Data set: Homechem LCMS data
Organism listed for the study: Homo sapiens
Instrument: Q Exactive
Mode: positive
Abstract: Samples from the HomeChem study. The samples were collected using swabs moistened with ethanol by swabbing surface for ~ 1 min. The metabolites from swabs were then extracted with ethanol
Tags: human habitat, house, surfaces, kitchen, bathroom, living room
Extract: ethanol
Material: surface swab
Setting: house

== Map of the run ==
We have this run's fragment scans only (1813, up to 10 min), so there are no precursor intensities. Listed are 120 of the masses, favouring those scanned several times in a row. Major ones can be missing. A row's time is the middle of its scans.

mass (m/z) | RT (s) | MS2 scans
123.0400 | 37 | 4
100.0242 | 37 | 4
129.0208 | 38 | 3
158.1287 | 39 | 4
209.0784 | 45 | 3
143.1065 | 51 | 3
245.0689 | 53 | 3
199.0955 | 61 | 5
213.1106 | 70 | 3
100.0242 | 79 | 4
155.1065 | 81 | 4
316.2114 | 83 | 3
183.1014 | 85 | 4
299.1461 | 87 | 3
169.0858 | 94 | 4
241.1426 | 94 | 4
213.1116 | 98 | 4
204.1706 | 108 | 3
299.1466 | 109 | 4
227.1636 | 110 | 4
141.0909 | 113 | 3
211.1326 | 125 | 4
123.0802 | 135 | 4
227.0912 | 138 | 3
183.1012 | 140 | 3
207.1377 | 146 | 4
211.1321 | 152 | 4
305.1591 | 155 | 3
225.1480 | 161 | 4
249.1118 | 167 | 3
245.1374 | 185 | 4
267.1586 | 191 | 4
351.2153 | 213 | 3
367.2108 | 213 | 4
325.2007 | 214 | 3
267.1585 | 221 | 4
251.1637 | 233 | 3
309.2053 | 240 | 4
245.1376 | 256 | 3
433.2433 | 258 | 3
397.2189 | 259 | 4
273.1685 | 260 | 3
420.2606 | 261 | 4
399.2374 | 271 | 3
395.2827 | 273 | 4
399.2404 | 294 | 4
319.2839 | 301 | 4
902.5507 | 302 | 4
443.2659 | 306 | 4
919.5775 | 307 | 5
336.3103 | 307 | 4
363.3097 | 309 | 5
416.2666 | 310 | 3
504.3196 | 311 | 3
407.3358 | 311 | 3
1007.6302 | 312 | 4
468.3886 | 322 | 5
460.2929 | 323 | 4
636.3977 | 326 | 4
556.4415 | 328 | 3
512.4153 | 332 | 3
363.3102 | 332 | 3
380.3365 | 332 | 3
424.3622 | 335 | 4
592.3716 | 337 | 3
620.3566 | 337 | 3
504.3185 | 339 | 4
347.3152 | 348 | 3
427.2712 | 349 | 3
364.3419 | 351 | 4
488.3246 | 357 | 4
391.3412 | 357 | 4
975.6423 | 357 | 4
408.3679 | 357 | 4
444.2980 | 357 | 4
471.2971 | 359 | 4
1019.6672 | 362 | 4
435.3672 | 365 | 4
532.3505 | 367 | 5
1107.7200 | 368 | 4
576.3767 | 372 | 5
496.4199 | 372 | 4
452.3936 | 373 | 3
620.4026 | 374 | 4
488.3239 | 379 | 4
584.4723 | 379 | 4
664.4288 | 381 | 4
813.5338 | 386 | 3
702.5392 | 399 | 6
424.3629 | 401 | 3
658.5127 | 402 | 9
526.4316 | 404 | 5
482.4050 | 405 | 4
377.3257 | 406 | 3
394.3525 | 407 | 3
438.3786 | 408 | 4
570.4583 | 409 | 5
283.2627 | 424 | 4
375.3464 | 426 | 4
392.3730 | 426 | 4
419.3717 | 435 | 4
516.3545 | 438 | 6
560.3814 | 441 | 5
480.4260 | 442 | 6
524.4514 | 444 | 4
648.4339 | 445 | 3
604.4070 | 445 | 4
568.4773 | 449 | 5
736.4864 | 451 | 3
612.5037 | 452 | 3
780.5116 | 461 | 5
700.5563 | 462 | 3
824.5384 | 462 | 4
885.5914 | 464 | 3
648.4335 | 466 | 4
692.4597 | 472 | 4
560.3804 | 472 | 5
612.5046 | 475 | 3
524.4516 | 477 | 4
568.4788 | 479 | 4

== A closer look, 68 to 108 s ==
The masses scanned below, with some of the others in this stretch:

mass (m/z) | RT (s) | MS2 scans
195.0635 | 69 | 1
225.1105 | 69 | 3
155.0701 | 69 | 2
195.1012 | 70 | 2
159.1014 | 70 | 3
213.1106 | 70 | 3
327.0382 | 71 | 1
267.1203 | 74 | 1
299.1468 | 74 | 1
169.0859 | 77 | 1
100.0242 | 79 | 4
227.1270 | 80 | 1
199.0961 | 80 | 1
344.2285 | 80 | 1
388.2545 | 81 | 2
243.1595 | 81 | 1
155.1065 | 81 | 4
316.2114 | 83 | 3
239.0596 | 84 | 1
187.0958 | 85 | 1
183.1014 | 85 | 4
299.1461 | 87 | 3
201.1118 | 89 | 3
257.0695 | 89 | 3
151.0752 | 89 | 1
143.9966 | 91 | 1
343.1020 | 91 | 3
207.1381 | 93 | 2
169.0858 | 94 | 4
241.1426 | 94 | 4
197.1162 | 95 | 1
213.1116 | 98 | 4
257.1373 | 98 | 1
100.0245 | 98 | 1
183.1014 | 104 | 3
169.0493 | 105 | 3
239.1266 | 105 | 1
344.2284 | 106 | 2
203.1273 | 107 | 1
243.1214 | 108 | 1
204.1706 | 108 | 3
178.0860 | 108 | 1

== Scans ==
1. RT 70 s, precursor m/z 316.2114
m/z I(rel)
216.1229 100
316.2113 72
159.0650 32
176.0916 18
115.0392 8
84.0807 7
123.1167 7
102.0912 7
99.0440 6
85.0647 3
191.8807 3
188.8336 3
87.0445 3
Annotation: [M+H]+ of C16H29NO5; best candidate, uncertain: COC(=O)CCC(=O)OCCN1C(C)(C)CC(O)CC1(C)C. Estimated probability 0.65.
Candidates for C16H29NO5 [M+H]+, with the chance of each:
  COC(=O)CCC(=O)OCCN1C(C)(C)CC(O)CC1(C)C (0.65)
  C=C(CC(=O)OC)OOCCN1C(C)(C)CC(O)CC1(C)C (0.06)
  COC(=O)CCC(=O)OCCN1C(C)(C)CCC(O)C1(C)C (0.03)
  not listed (0.26)
Assigned peaks:
  84.0807 C5H10N+
  99.0440 C5H7O2+
  102.0912 C5H12NO+
  115.0392 C5H7O3+
  123.1167 C9H15+
  159.0650 C7H11O4+
  176.0916 C7H14NO4+
  216.1229 C10H18NO4+
  316.2113 C16H30NO5+ (precursor)

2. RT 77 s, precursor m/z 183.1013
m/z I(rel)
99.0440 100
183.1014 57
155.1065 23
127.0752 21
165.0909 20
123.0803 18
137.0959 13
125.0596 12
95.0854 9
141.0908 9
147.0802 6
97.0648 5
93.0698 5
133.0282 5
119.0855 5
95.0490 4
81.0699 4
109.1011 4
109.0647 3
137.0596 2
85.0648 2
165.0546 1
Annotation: The ion is C10H15O3+. Estimated probability 1.00.
Assigned peaks:
  81.0699 C6H9+
  93.0698 C7H9+
  95.0490 C6H7O+
  95.0854 C7H11+
  97.0648 C6H9O+
  99.0440 C5H7O2+
  119.0855 C9H11+
  123.0803 C8H11O+
  125.0596 C7H9O2+
  127.0752 C7H11O2+
  137.0959 C9H13O+
  141.0908 C8H13O2+
  147.0802 C10H11O+
  155.1065 C9H15O2+
  165.0909 C10H13O2+
  183.1014 C10H15O3+ (precursor)

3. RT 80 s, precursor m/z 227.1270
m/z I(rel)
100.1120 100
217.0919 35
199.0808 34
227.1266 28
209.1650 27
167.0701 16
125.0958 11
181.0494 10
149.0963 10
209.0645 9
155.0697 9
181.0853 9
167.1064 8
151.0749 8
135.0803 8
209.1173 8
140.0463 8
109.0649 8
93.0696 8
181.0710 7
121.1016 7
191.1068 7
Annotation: Ion C12H19O4+, likely [M+H]+ of C12H18O4; structure open. Some main peaks are unassigned, so the spectrum may be mixed.

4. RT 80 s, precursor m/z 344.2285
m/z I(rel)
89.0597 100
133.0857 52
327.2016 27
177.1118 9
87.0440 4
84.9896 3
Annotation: Best structure, with high confidence: heptaethylene glycol, OCCOCCOCCOCCOCCOCCOCCO (C14H30O8, [M+NH4]+). Estimated probability 0.96.
Candidates for C14H30O8 [M+NH4]+, with the chance of each:
  heptaethylene glycol, OCCOCCOCCOCCOCCOCCOCCO (0.96)
  not listed (0.04)
Assigned peaks:
  87.0440 C4H7O2+
  89.0597 C4H9O2+ from *CCOCCO
  133.0857 C6H13O3+ from *CCOCCOCCO
  177.1118 C8H17O4+ from *CCOCCOCCOCCO
  327.2016 C14H31O8+

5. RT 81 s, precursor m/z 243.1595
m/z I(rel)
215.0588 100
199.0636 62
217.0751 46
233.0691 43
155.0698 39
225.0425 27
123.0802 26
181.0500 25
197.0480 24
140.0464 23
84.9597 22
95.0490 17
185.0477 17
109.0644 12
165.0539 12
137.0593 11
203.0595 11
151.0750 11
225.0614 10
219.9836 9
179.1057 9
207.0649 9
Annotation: Probably not a sample metabolite as such: magnesium adduct ion, MgC15H23O+. Estimated probability 0.50.

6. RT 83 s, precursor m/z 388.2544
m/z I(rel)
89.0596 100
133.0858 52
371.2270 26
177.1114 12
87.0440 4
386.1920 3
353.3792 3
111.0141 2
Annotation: Best structure, with high confidence: Octaethylene glycol, OCCOCCOCCOCCOCCOCCOCCOCCO (C16H34O9, [M+NH4]+). Estimated probability 0.91.
Candidates for C16H34O9 [M+NH4]+, with the chance of each:
  Octaethylene glycol, OCCOCCOCCOCCOCCOCCOCCOCCO (0.91)
  not listed (0.09)
Assigned peaks:
  87.0440 C4H7O2+
  89.0596 C4H9O2+ from *CCOCCO
  133.0858 C6H13O3+ from *CCOCCOCCO
  177.1114 C8H17O4+ from *CCOCCOCCOCCO
  371.2270 C16H35O9+

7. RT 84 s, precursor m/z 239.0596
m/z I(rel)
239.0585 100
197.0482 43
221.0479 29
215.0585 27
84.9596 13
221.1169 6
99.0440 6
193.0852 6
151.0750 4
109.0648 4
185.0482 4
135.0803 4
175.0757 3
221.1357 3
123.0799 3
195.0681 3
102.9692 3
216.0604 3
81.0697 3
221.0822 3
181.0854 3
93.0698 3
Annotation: Probably not a sample metabolite as such: calcium adduct ion, CaC10H15O4+. Estimated probability 0.65.

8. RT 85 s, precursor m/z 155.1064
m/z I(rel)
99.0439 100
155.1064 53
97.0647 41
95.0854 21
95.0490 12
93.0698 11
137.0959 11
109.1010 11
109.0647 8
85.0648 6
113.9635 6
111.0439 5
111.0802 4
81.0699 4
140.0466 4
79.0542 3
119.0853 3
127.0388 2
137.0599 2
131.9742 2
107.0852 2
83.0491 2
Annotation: The ion is C9H15O2+. Estimated probability 1.00.
Assigned peaks:
  85.0648 C5H9O+
  93.0698 C7H9+
  95.0490 C6H7O+
  95.0854 C7H11+
  97.0647 C6H9O+
  99.0439 C5H7O2+
  109.0647 C7H9O+
  109.1010 C8H13+
  111.0439 C6H7O2+
  111.0802 C7H11O+
  137.0959 C9H13O+
  155.1064 C9H15O2+ (precursor)

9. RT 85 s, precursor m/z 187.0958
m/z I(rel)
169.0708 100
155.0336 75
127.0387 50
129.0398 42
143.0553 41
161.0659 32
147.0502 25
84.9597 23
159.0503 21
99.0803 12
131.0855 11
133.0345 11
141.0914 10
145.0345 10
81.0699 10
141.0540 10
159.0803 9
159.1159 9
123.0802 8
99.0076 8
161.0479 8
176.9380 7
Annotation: The ion is C9H15O4+. This scan alone may not settle the call.

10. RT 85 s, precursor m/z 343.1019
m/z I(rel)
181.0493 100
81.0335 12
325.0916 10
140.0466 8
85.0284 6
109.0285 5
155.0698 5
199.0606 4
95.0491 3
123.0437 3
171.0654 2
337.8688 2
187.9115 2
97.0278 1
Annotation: Tentatively COc1cc(C(=O)OCC2OC(O)C(O)C(O)C2O)cc(OC)c1O or a related isomer (C15H20O10, [M+H-H2O]+). Estimated probability 0.59.
Assigned peaks:
  81.0335 C5H5O+
  85.0284 C4H5O2+
  109.0285 C6H5O2+
  155.0698 C8H11O3+
  181.0493 C9H9O4+
  325.0916 C15H17O8+

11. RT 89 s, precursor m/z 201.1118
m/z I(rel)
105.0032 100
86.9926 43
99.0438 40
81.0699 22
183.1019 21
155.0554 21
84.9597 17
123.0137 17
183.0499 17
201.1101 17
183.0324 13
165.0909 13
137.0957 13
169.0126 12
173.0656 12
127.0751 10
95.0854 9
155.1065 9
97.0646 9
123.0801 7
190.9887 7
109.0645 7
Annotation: The ion is C10H17O4+. This scan alone may not settle the call. Some main peaks are unassigned, so the spectrum may be mixed.

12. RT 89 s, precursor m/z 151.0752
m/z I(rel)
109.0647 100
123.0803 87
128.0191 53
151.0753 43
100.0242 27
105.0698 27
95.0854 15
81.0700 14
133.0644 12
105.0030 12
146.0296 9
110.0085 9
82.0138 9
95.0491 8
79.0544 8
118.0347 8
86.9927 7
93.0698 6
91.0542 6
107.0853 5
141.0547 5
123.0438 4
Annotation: The ion is C9H11O2+. Estimated probability 1.00.
Candidates for C9H12O3 [M+H-H2O]+, with the chance of each:
  4-(cyclopenten-1-yl)-4-oxobutanoic acid, O=C(O)CCC(=O)C1=CCCC1 (0.12)
  3-(4-oxocyclohex-2-en-1-yl)propanoic acid, O=C(O)CCC1C=CC(=O)CC1 (0.08)
  not listed (0.80)
Assigned peaks:
  79.0544 C6H7+
  81.0700 C6H9+
  91.0542 C7H7+
  93.0698 C7H9+
  95.0491 C6H7O+
  95.0854 C7H11+
  105.0698 C8H9+
  107.0853 C8H11+
  109.0647 C7H9O+
  123.0438 C7H7O2+
  123.0803 C8H11O+
  133.0644 C9H9O+
  151.0753 C9H11O2+ (precursor)

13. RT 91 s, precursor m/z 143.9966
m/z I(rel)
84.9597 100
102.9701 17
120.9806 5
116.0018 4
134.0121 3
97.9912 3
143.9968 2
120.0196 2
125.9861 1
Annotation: Reads as inorganic or metal-containing ion. Estimated probability 0.80.

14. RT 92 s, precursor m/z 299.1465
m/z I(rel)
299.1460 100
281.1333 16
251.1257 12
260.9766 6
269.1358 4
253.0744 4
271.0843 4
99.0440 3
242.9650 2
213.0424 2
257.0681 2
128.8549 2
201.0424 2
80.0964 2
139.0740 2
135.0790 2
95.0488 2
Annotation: Tentative composition C13H24NaO6+. This scan alone may not settle the call.

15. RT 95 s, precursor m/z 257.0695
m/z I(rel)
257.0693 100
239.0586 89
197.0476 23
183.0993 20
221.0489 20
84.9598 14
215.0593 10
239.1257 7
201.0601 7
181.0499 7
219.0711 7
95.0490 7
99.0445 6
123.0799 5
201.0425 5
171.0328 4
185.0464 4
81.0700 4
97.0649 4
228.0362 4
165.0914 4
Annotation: Reads as metal adduct ion. Estimated probability 0.61.

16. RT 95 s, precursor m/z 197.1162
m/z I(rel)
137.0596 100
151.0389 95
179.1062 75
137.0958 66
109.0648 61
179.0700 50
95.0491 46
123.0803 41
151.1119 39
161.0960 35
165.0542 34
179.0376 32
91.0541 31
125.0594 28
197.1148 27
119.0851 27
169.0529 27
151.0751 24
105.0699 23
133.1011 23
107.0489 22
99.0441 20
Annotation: The ion is C11H17O3+. This scan alone may not settle the call. Estimated probability 0.91.
Assigned peaks:
  91.0541 C7H7+
  95.0491 C6H7O+
  99.0441 C5H7O2+
  105.0699 C8H9+
  107.0489 C7H7O+
  109.0648 C7H9O+
  119.0851 C9H11+
  123.0803 C8H11O+
  125.0594 C7H9O2+
  133.1011 C10H13+
  137.0596 C8H9O2+
  137.0958 C9H13O+
  151.0751 C9H11O2+
  151.1119 C10H15O+
  161.0960 C11H13O+
  179.1062 C11H15O2+
  197.1148 C11H17O3+ (precursor)

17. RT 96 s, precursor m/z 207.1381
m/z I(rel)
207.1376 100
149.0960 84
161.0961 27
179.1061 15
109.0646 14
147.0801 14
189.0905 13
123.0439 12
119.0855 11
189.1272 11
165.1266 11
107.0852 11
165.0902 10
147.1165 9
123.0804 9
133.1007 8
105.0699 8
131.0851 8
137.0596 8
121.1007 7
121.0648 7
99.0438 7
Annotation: The ion is C13H19O2+. Estimated probability 1.00.
Candidates for C13H18O2 [M+H]+, with the chance of each:
  3,5,5-trimethyl-4-[(E)-3-oxobut-1-enyl]cyclohex-3-en-1-one, CC(=O)C=CC1=C(C)CC(=O)CC1(C)C (0.10)
  4-Oxo-b-ionone, CC(=O)C=CC1=C(C)C(=O)CCC1(C)C (0.05)
  not listed (0.85)
Assigned peaks:
  99.0438 C5H7O2+
  105.0699 C8H9+
  107.0852 C8H11+
  109.0646 C7H9O+
  119.0855 C9H11+
  121.0648 C8H9O+
  121.1007 C9H13+
  123.0439 C7H7O2+
  123.0804 C8H11O+
  131.0851 C10H11+
  133.1007 C10H13+
  137.0596 C8H9O2+
  147.0801 C10H11O+
  147.1165 C11H15+
  149.0960 C10H13O+
  161.0961 C11H13O+
  165.0902 C10H13O2+
  165.1266 C11H17O+
  179.1061 C11H15O2+
  189.1272 C13H17O+
  207.1376 C13H19O2+ (precursor)

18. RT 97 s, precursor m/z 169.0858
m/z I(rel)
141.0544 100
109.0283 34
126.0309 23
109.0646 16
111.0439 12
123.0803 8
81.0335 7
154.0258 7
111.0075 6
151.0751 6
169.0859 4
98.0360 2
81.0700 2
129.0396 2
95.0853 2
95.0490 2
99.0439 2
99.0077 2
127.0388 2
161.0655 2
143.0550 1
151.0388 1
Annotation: The ion is C9H13O3+. Estimated probability 1.00.
Assigned peaks:
  81.0335 C5H5O+
  109.0283 C6H5O2+
  109.0646 C7H9O+
  111.0075 C5H3O3+
  111.0439 C6H7O2+
  123.0803 C8H11O+
  126.0309 C6H6O3+•
  141.0544 C7H9O3+
  151.0751 C9H11O2+
  169.0859 C9H13O3+ (precursor)

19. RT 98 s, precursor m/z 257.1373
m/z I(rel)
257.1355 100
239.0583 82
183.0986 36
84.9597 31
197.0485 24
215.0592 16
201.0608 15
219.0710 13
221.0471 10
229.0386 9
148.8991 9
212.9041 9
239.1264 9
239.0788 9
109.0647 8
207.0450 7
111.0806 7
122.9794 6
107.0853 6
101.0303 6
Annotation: Mass differences fit H2O to 239.1264. Small ions: 111.0806 C7H11O+, 109.0647 C7H9O+, 107.0853 C8H11+.

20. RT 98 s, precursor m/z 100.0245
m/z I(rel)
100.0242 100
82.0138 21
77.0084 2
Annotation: Probably not a sample metabolite as such: magnesium adduct ion, MgC2H6NO2+. Estimated probability 0.55.

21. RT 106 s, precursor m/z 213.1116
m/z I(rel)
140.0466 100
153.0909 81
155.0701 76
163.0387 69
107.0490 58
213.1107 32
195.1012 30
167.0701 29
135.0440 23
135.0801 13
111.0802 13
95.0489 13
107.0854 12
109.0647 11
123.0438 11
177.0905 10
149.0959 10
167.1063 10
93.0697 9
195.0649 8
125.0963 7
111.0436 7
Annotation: The ion is C11H17O4+. This scan alone may not settle the call. Estimated probability 0.94.
Assigned peaks:
  93.0697 C7H9+
  95.0489 C6H7O+
  107.0490 C7H7O+
  107.0854 C8H11+
  109.0647 C7H9O+
  111.0436 C6H7O2+
  111.0802 C7H11O+
  123.0438 C7H7O2+
  125.0963 C8H13O+
  135.0440 C8H7O2+
  135.0801 C9H11O+
  140.0466 C7H8O3+•
  149.0959 C10H13O+
  153.0909 C9H13O2+
  155.0701 C8H11O3+
  167.0701 C9H11O3+
  167.1063 C10H15O2+
  177.0905 C11H13O2+
  195.1012 C11H15O3+
  213.1107 C11H17O4+ (precursor)

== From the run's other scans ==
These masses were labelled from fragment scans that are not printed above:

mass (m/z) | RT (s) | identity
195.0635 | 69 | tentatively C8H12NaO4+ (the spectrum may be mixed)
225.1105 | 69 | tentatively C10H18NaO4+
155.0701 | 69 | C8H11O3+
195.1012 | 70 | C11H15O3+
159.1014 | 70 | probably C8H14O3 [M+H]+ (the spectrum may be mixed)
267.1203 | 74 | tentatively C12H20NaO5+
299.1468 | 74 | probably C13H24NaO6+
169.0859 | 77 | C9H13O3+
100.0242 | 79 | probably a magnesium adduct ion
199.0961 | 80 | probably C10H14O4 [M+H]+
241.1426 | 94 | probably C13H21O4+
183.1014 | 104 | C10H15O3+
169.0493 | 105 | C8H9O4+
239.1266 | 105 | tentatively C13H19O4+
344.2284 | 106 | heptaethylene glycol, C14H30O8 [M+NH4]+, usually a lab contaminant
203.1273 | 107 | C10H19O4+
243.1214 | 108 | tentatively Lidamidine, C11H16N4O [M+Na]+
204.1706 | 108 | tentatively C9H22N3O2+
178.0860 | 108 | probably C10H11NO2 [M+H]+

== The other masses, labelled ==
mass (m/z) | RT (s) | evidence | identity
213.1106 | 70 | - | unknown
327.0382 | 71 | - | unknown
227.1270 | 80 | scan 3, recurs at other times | probably C12H18O4 [M+H]+ (the spectrum may be mixed) (perhaps background, or a peak's tail)
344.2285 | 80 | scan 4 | heptaethylene glycol, C14H30O8 [M+NH4]+, usually a lab contaminant
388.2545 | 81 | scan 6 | Octaethylene glycol, C16H34O9 [M+NH4]+, usually a lab contaminant
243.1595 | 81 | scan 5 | probably a magnesium adduct ion
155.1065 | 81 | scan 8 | C9H15O2+
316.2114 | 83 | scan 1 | tentatively COC(=O)CCC(=O)OCCN1C(C)(C)CC(O)CC1(C)C, C16H29NO5 [M+H]+, usually a lab contaminant
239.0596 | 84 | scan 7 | probably a calcium adduct ion
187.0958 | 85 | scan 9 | probably C9H15O4+
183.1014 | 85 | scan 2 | C10H15O3+
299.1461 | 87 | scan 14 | tentatively C13H24NaO6+
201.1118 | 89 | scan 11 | probably C10H17O4+ (the spectrum may be mixed)
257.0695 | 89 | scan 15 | probably a metal adduct ion
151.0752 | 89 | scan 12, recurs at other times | C9H11O2+ (perhaps background, or a peak's tail)
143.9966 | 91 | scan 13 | probably an inorganic or metal-containing ion
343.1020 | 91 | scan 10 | tentatively COc1cc(C(=O)OCC2OC(O)C(O)C(O)C2O)cc(OC)c1O or an isomer, C15H20O10 [M+H-H2O]+
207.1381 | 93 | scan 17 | C13H19O2+
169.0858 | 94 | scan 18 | C9H13O3+
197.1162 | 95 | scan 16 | probably C11H17O3+
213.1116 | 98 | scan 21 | probably C11H17O4+
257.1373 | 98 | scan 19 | unknown
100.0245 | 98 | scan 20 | probably a magnesium adduct ion